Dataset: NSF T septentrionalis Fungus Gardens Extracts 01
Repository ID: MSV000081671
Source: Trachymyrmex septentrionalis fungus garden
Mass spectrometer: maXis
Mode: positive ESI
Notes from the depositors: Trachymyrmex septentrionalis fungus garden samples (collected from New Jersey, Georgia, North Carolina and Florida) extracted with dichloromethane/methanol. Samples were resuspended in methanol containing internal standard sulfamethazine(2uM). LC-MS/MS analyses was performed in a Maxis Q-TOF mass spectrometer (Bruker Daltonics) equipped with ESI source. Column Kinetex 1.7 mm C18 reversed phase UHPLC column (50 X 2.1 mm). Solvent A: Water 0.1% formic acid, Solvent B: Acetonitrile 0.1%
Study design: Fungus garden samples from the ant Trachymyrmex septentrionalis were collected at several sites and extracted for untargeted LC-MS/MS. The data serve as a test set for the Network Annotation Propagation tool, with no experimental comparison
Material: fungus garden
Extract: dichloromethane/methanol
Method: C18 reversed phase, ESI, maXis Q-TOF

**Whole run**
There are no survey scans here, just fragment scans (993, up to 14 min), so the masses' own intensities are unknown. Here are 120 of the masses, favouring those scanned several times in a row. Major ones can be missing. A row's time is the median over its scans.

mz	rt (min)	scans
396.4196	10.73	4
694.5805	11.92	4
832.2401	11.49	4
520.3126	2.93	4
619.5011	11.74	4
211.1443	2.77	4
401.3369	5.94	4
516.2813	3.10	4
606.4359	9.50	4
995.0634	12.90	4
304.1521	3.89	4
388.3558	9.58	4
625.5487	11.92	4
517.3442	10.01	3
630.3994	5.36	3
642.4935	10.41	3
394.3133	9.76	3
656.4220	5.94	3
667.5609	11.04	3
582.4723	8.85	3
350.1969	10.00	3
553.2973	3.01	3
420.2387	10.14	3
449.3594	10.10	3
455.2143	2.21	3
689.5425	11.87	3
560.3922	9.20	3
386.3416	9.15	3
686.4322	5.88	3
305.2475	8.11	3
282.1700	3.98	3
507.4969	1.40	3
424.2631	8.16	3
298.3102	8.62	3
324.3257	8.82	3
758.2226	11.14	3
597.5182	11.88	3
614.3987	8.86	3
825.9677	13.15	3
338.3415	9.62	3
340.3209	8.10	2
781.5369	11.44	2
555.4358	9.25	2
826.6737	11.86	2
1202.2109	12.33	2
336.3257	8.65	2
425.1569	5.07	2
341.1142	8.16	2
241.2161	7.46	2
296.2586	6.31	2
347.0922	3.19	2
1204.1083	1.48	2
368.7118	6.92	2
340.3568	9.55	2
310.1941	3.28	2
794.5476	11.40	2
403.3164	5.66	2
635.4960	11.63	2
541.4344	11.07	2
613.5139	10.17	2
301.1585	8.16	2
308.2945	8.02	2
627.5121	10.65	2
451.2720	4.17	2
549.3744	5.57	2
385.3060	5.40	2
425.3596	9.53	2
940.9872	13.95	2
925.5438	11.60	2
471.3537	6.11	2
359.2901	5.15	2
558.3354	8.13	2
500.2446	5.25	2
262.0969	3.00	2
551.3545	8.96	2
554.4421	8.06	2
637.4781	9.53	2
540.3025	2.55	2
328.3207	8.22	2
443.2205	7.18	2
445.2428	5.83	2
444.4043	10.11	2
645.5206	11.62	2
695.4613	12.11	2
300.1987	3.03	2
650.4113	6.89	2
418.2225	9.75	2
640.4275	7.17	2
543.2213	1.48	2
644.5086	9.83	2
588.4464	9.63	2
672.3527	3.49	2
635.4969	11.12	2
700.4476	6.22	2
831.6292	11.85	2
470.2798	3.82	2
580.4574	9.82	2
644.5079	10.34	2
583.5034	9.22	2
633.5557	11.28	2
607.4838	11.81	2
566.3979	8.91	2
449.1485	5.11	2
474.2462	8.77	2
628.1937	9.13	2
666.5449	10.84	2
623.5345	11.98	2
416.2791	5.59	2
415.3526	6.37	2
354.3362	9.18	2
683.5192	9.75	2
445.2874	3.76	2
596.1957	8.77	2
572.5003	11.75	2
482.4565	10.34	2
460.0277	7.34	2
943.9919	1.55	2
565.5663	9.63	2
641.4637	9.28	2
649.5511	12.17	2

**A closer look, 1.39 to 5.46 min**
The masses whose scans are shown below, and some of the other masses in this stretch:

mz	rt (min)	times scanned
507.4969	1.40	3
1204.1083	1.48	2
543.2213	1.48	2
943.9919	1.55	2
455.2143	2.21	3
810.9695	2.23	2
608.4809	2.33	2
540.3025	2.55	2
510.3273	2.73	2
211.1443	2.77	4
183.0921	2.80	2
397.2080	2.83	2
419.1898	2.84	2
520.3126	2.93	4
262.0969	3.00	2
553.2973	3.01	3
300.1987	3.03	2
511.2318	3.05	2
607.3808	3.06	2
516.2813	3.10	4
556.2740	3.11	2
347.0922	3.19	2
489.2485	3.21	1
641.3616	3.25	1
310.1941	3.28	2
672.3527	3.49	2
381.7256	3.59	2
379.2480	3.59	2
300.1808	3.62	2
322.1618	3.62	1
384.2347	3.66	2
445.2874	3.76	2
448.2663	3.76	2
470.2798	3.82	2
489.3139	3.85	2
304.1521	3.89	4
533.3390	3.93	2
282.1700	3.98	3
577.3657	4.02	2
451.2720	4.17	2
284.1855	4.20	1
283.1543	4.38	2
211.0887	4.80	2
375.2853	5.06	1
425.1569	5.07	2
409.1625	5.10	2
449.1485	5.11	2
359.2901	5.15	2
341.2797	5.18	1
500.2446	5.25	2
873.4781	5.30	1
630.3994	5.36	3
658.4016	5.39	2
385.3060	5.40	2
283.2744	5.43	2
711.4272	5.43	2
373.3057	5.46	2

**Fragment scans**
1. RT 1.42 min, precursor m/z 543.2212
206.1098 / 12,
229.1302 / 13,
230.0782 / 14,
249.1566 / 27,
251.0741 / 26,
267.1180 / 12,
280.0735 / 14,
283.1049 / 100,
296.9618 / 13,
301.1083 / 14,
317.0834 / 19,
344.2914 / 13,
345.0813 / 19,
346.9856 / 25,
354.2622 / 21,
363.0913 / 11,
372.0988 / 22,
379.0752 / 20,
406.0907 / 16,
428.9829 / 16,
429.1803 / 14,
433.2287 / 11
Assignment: Ion formula C28H32N4NaO6+; adduct and structure open. This scan alone may not settle the call.
Peak assignments: 206.1098 C16H14+•; 230.0782 C11H13NNaO3+; 251.0741 C8H12N4NaO4+; 280.0735 C18H11NNaO+; 283.1049 C14H16N2NaO3+; 301.1083 C18H13N4O+; 429.1803 C26H25N2O4+

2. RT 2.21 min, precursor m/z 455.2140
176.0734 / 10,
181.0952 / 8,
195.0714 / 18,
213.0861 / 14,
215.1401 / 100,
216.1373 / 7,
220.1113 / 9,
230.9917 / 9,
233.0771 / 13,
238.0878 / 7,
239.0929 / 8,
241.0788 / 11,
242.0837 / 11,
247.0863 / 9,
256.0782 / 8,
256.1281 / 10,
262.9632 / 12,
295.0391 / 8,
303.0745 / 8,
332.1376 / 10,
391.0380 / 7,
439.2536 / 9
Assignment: Ion formula probably C20H31N4O8+. This scan alone may not settle the call.

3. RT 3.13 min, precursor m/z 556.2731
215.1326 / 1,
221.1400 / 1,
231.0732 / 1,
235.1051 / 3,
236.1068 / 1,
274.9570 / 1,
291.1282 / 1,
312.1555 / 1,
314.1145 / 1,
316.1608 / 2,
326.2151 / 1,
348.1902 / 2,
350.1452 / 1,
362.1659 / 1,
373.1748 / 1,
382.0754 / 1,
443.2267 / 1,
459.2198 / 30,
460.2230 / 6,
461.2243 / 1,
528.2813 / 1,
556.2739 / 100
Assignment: Ion formula probably C26H39N5NaO7+.
Peak assignments: 235.1051 C10H16N2NaO3+; 316.1608 C12H22N5O5+; 350.1452 C15H20N5O5+; 459.2198 C21H32N4NaO6+ loss of C5H7NO; 528.2813 C25H39N5NaO6+ loss of CO; 556.2739 precursor

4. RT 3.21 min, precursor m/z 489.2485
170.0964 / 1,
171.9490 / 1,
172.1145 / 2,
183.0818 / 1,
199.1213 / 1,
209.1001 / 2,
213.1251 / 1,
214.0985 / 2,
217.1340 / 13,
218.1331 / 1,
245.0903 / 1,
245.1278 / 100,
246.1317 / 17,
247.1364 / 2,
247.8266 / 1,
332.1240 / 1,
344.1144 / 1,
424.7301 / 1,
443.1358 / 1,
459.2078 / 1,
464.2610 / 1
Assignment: Ion formula C28H33N4O4+; adduct and structure open. Likely class: Carboxylic acids and derivatives.
Peak assignments: 217.1340 C13H17N2O+; 245.1278 C14H17N2O2+

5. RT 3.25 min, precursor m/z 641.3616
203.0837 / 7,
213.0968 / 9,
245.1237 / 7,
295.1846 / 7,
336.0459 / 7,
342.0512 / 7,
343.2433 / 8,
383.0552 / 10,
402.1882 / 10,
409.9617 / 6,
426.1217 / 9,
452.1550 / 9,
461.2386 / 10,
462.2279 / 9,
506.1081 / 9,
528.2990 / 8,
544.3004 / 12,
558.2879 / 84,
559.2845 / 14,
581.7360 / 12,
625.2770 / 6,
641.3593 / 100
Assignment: Ion C31H50N6NaO7+, likely [M+Na]+ of C31H50N6O7; structure open. This ion alone may not settle the call.
Peak assignments: 213.0968 C7H17O7+; 245.1237 C9H17N4O4+; 402.1882 C20H29NNaO6+; 462.2279 C28H32NO5+; 558.2879 C26H41N5NaO7+ loss of C5H9N; 641.3593 precursor

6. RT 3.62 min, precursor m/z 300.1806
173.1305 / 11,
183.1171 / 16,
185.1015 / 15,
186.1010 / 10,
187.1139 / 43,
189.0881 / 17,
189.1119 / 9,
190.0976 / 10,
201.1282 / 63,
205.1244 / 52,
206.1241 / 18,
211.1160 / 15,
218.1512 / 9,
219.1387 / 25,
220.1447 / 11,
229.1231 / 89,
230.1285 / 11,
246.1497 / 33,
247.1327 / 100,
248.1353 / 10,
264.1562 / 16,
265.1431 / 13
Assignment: Ion formula C15H26NO5+; adduct and structure open.
Peak assignments: 183.1171 C14H15+; 189.1119 C9H17O4+; 201.1282 C14H17O+; 219.1387 C14H19O2+; 229.1231 C15H17O2+; 246.1497 C15H20NO2+ loss of 3 H2O; 247.1327 C15H19O3+ loss of 2 H2O + NH3; 265.1431 C15H21O4+ loss of H2O + NH3

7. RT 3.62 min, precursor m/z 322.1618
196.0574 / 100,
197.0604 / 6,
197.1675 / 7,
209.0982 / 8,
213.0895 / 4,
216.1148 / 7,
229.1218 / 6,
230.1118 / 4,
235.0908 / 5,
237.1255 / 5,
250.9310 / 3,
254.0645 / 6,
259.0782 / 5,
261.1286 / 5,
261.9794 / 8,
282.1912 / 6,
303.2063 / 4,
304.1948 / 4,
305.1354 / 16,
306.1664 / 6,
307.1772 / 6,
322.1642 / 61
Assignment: Mass differences fit NH3 to 305.1354. Tentative formulas, best first: C15H25NNaO5+ 0.11. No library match.

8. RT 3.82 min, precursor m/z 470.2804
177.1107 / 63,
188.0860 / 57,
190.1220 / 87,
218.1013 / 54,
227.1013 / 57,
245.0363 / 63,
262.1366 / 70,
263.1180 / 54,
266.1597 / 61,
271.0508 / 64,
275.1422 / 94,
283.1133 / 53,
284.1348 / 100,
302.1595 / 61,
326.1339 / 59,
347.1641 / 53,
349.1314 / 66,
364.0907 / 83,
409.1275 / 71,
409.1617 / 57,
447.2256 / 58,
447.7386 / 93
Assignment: Ion formula probably C30H36N3O2+. This scan alone may not settle the call.

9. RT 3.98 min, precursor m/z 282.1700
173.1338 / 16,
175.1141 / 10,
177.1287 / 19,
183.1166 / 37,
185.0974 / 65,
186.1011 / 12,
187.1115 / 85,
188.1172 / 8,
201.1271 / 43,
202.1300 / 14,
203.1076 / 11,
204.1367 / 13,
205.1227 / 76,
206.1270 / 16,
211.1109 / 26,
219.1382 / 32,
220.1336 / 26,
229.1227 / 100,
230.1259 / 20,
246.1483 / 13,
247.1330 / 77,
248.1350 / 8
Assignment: Ion formula C15H24NO4+; adduct and structure open.
Peak assignments: 183.1166 C14H15+; 187.1115 C13H15O+; 201.1271 C14H17O+; 205.1227 C13H17O2+ loss of C2H7NO2; 211.1109 C15H15O+; 219.1382 C14H19O2+ loss of CH5NO2; 220.1336 C13H18NO2+ loss of C2H6O2; 229.1227 C15H17O2+ loss of 2 H2O + NH3; 246.1483 C15H20NO2+ loss of 2 H2O; 247.1330 C15H19O3+ loss of H2O + NH3

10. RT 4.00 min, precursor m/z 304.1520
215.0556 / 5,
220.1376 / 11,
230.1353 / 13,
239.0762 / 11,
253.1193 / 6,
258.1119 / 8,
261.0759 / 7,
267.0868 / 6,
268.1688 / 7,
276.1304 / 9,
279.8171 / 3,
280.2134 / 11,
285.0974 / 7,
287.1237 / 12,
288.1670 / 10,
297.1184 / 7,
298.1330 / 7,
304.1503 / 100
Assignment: Ion formula C15H23NNaO4+; adduct and structure open. This ion alone may not settle the call.

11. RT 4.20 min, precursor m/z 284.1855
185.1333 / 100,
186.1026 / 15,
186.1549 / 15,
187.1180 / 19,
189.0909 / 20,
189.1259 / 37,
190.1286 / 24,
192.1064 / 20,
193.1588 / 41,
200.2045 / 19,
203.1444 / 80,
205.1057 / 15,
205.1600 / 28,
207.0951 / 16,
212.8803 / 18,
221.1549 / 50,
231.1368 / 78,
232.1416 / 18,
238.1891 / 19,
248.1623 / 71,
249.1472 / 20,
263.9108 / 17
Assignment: Ion C15H26NO4+, likely [M+NH4]+ of C15H22O4; structure open.

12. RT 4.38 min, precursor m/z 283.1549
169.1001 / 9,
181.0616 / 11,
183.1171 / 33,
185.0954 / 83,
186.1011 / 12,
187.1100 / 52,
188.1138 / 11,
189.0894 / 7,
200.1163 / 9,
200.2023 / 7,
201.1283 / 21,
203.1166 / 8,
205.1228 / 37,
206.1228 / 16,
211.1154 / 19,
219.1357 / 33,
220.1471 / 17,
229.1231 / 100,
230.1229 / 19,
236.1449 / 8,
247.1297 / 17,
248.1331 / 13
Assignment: Ion C15H23O5+, likely [M+H]+ of C15H22O5; structure open. This scan alone may not settle the call.
Peak assignments: 169.1001 C13H13+; 183.1171 C14H15+; 185.0954 C13H13O+; 205.1228 C13H17O2+ loss of C2H6O3; 229.1231 C15H17O2+ loss of 3 H2O
Ranked candidates for C15H22O5 [M+H]+: Hymenoxon, C=C1C(=O)OC2CC(C)C3CC(O)OC(O)C3(C)CC12 0.18; none of these 0.82

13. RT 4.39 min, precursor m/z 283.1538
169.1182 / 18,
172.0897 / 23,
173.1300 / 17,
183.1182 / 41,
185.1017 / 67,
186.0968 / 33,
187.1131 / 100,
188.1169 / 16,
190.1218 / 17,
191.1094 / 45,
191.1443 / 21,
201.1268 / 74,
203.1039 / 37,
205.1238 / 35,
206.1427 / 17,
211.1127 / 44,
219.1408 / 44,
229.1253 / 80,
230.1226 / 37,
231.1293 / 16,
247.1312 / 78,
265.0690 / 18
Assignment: Ion C15H23O5+, likely [M+H]+ of C15H22O5; structure open.

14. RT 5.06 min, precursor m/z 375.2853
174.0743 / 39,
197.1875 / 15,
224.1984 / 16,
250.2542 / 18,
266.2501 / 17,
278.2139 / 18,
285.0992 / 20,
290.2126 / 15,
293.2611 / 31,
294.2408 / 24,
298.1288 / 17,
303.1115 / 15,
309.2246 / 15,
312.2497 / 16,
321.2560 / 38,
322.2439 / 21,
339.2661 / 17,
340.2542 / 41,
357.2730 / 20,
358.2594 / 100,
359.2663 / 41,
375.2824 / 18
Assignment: Ion formula probably C19H39N2O5+.

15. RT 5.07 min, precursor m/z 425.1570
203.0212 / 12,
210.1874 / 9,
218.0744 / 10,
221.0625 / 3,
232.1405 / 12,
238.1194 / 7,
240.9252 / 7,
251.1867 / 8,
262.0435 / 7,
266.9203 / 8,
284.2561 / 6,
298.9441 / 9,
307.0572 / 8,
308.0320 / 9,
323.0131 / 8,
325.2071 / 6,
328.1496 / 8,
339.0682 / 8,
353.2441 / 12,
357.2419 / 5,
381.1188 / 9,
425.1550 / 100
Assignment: Ion formula probably C22H26NaO7+. This scan alone may not settle the call.

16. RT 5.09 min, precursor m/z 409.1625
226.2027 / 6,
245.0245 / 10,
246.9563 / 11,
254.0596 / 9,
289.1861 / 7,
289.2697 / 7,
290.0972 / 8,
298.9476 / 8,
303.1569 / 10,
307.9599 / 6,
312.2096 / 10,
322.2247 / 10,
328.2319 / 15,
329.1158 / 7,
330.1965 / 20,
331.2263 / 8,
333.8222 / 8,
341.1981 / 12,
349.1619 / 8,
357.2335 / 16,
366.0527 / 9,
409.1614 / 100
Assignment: Ion formula probably C22H26NaO6+. This ion alone may not settle the call.

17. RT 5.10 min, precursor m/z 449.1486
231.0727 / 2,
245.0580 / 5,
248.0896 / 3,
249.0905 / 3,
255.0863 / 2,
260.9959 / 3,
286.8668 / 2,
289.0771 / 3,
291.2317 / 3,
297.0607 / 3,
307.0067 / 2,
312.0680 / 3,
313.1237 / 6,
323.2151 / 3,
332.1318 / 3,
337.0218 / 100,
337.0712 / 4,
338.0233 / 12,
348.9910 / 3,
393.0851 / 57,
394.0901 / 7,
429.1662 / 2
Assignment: Mass differences fit C4H8 to 393.0851. Tentative formulas, best first: C20H25N4O6S+ 0.26. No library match.

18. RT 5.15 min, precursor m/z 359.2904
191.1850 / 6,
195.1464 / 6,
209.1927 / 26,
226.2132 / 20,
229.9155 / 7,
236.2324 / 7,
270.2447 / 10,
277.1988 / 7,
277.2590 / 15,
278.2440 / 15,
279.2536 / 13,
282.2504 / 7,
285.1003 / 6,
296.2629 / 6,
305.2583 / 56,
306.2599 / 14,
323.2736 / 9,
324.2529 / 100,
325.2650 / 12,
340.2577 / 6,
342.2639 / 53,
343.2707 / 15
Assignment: Ion formula probably C19H39N2O4+.
Peak assignments: 305.2583 C19H33N2O+ loss of 3 H2O; 324.2529 C19H34NO3+ loss of H2O + NH3; 342.2639 C19H36NO4+ loss of NH3

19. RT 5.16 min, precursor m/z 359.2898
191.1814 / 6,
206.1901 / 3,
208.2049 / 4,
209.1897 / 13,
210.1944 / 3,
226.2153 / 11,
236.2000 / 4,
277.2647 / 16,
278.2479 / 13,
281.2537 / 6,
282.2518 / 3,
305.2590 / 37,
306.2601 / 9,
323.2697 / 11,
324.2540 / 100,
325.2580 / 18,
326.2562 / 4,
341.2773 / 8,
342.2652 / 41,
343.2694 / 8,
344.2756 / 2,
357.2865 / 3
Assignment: Ion formula C19H39N2O4+; adduct and structure open.
Peak assignments: 209.1897 C14H25O+; 226.2153 C14H28NO+; 277.2647 C18H33N2+; 278.2479 C18H32NO+; 305.2590 C19H33N2O+ loss of 3 H2O; 323.2697 C19H35N2O2+ loss of 2 H2O; 324.2540 C19H34NO3+ loss of H2O + NH3; 342.2652 C19H36NO4+ loss of NH3

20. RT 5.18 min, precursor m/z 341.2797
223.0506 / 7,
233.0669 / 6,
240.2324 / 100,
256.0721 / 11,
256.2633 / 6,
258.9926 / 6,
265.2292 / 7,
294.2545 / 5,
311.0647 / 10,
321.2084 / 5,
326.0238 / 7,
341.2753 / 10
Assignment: Ion formula C19H37N2O3+; adduct and structure open. This ion alone may not settle the call.
Peak assignments: 240.2324 C15H30NO+; 256.2633 C16H34NO+ loss of C3H3NO2

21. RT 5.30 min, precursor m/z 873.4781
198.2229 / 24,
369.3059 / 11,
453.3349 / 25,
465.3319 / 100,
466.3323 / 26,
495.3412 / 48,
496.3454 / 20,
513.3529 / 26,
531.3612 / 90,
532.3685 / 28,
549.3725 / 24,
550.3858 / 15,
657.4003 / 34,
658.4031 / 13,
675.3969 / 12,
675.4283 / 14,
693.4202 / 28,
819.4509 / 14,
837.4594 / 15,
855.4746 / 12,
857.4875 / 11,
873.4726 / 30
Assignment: Mass differences fit 2 H2O to 837.4594, C12H20O10 to 549.3725. No confident formula. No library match.

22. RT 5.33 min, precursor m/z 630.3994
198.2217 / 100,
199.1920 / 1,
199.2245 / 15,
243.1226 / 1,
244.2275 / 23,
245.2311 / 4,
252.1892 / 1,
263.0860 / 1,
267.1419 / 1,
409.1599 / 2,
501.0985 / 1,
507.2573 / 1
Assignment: Tentative formulas, best first: C36H56NO8+ 0.43. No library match.

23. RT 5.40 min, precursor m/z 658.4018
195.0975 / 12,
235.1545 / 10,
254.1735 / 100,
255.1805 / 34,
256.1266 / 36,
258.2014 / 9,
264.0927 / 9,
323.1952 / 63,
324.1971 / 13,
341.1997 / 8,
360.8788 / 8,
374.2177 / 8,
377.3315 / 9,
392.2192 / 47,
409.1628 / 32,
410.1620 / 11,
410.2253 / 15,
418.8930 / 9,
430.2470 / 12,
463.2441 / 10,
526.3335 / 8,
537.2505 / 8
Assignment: Ion formula probably C31H56N5O10+. Likely class: Peptidomimetics.
Peak assignments: 195.0975 C6H15N2O5+; 254.1735 C12H22N4O2+•; 255.1805 C12H23N4O2+; 264.0927 C7H14N5O6+; 341.1997 C24H25N2+; 374.2177 C18H32NO7+; 410.1620 C14H26N4O10+•; 410.2253 C15H32N5O8+; 526.3335 C23H48N3O10+

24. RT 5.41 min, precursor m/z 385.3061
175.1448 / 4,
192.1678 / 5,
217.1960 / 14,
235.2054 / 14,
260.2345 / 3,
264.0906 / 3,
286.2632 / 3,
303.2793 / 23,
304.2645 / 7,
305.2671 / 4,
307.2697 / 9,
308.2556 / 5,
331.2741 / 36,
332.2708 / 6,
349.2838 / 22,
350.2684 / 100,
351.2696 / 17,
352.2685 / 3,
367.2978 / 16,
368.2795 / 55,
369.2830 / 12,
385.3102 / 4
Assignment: Ion C21H41N2O4+, likely [M+H]+ of C21H40N2O4; structure open. Likely class: Carboxylic acids and derivatives.
Peak assignments: 235.2054 C16H27O+; 303.2793 C20H35N2+; 304.2645 C20H34NO+; 305.2671 C17H37O4+ loss of C4H4N2; 331.2741 C21H35N2O+ loss of 3 H2O; 349.2838 C21H37N2O2+ loss of 2 H2O; 350.2684 C21H36NO3+ loss of H2O + NH3; 368.2795 C21H38NO4+ loss of NH3; 385.3102 precursor

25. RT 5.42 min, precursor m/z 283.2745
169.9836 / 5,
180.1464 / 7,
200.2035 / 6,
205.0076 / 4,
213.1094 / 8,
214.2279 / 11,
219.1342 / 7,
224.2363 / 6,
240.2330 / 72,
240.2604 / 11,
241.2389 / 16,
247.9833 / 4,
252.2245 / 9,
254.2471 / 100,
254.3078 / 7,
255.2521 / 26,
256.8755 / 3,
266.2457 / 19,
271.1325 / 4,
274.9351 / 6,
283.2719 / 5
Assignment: Ion C17H35N2O+, likely [M+H]+ of C17H34N2O; structure open. This scan alone may not settle the call.
Peak assignments: 224.2363 C15H30N+ loss of C2H5NO; 240.2330 C15H30NO+ loss of C2H5N; 254.2471 C16H32NO+ loss of CH3N; 283.2719 precursor
Ranked candidates for C17H34N2O [M+H]+: 1-(1,4-diazepan-1-yl)dodecan-1-one, CCCCCCCCCCCC(=O)N1CCCNCC1 0.18; N-methyl-N-pyrrolidin-3-yldodecanamide, CCCCCCCCCCCC(=O)N(C)C1CCNC1 0.04; none of these 0.78

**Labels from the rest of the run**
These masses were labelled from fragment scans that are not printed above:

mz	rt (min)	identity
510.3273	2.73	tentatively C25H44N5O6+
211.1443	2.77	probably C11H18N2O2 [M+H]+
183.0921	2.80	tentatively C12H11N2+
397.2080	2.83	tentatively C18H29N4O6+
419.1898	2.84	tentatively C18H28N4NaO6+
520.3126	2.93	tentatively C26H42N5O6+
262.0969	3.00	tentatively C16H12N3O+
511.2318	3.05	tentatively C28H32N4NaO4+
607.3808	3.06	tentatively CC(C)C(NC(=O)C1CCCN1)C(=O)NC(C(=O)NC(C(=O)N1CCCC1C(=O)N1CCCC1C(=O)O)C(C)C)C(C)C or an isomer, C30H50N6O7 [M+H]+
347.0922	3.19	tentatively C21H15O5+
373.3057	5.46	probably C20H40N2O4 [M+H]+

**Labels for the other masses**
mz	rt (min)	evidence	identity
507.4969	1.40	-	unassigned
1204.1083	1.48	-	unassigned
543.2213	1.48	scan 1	probably C28H32N4NaO6+
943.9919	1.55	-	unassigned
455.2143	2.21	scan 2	tentatively C20H31N4O8+
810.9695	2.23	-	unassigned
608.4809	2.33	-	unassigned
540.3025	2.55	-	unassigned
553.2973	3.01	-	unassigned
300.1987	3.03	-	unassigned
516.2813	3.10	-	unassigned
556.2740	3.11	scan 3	tentatively C26H39N5NaO7+
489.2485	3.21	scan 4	C28H33N4O4+
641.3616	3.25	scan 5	probably C31H50N6O7 [M+Na]+
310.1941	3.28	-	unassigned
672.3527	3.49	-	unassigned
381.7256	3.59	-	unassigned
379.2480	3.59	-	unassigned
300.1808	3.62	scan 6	C15H26NO5+
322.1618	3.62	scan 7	unassigned
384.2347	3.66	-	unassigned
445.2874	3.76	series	likely a PEG-type polymer or detergent, one of a series 44.026 Da apart in neutral mass
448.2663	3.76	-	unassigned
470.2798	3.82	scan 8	tentatively C30H36N3O2+
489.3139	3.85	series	likely a PEG-type polymer or detergent, one of a series 44.026 Da apart in neutral mass
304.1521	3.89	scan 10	probably C15H23NNaO4+
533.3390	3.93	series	likely a PEG-type polymer or detergent, one of a series 44.026 Da apart in neutral mass
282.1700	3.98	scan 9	C15H24NO4+
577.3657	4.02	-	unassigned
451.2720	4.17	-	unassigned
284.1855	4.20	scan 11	probably C15H22O4 [M+NH4]+
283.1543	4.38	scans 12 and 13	probably C15H22O5 [M+H]+
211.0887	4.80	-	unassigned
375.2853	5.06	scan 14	tentatively C19H39N2O5+
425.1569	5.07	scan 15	tentatively C22H26NaO7+
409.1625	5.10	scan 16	tentatively C22H26NaO6+
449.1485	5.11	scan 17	unassigned
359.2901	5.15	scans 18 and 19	tentatively C19H39N2O4+
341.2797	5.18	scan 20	probably C19H37N2O3+
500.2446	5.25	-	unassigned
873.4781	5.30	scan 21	unassigned
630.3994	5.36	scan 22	unassigned
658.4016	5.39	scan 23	tentatively C31H56N5O10+
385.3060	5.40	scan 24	probably C21H40N2O4 [M+H]+
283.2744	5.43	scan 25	probably C17H34N2O [M+H]+
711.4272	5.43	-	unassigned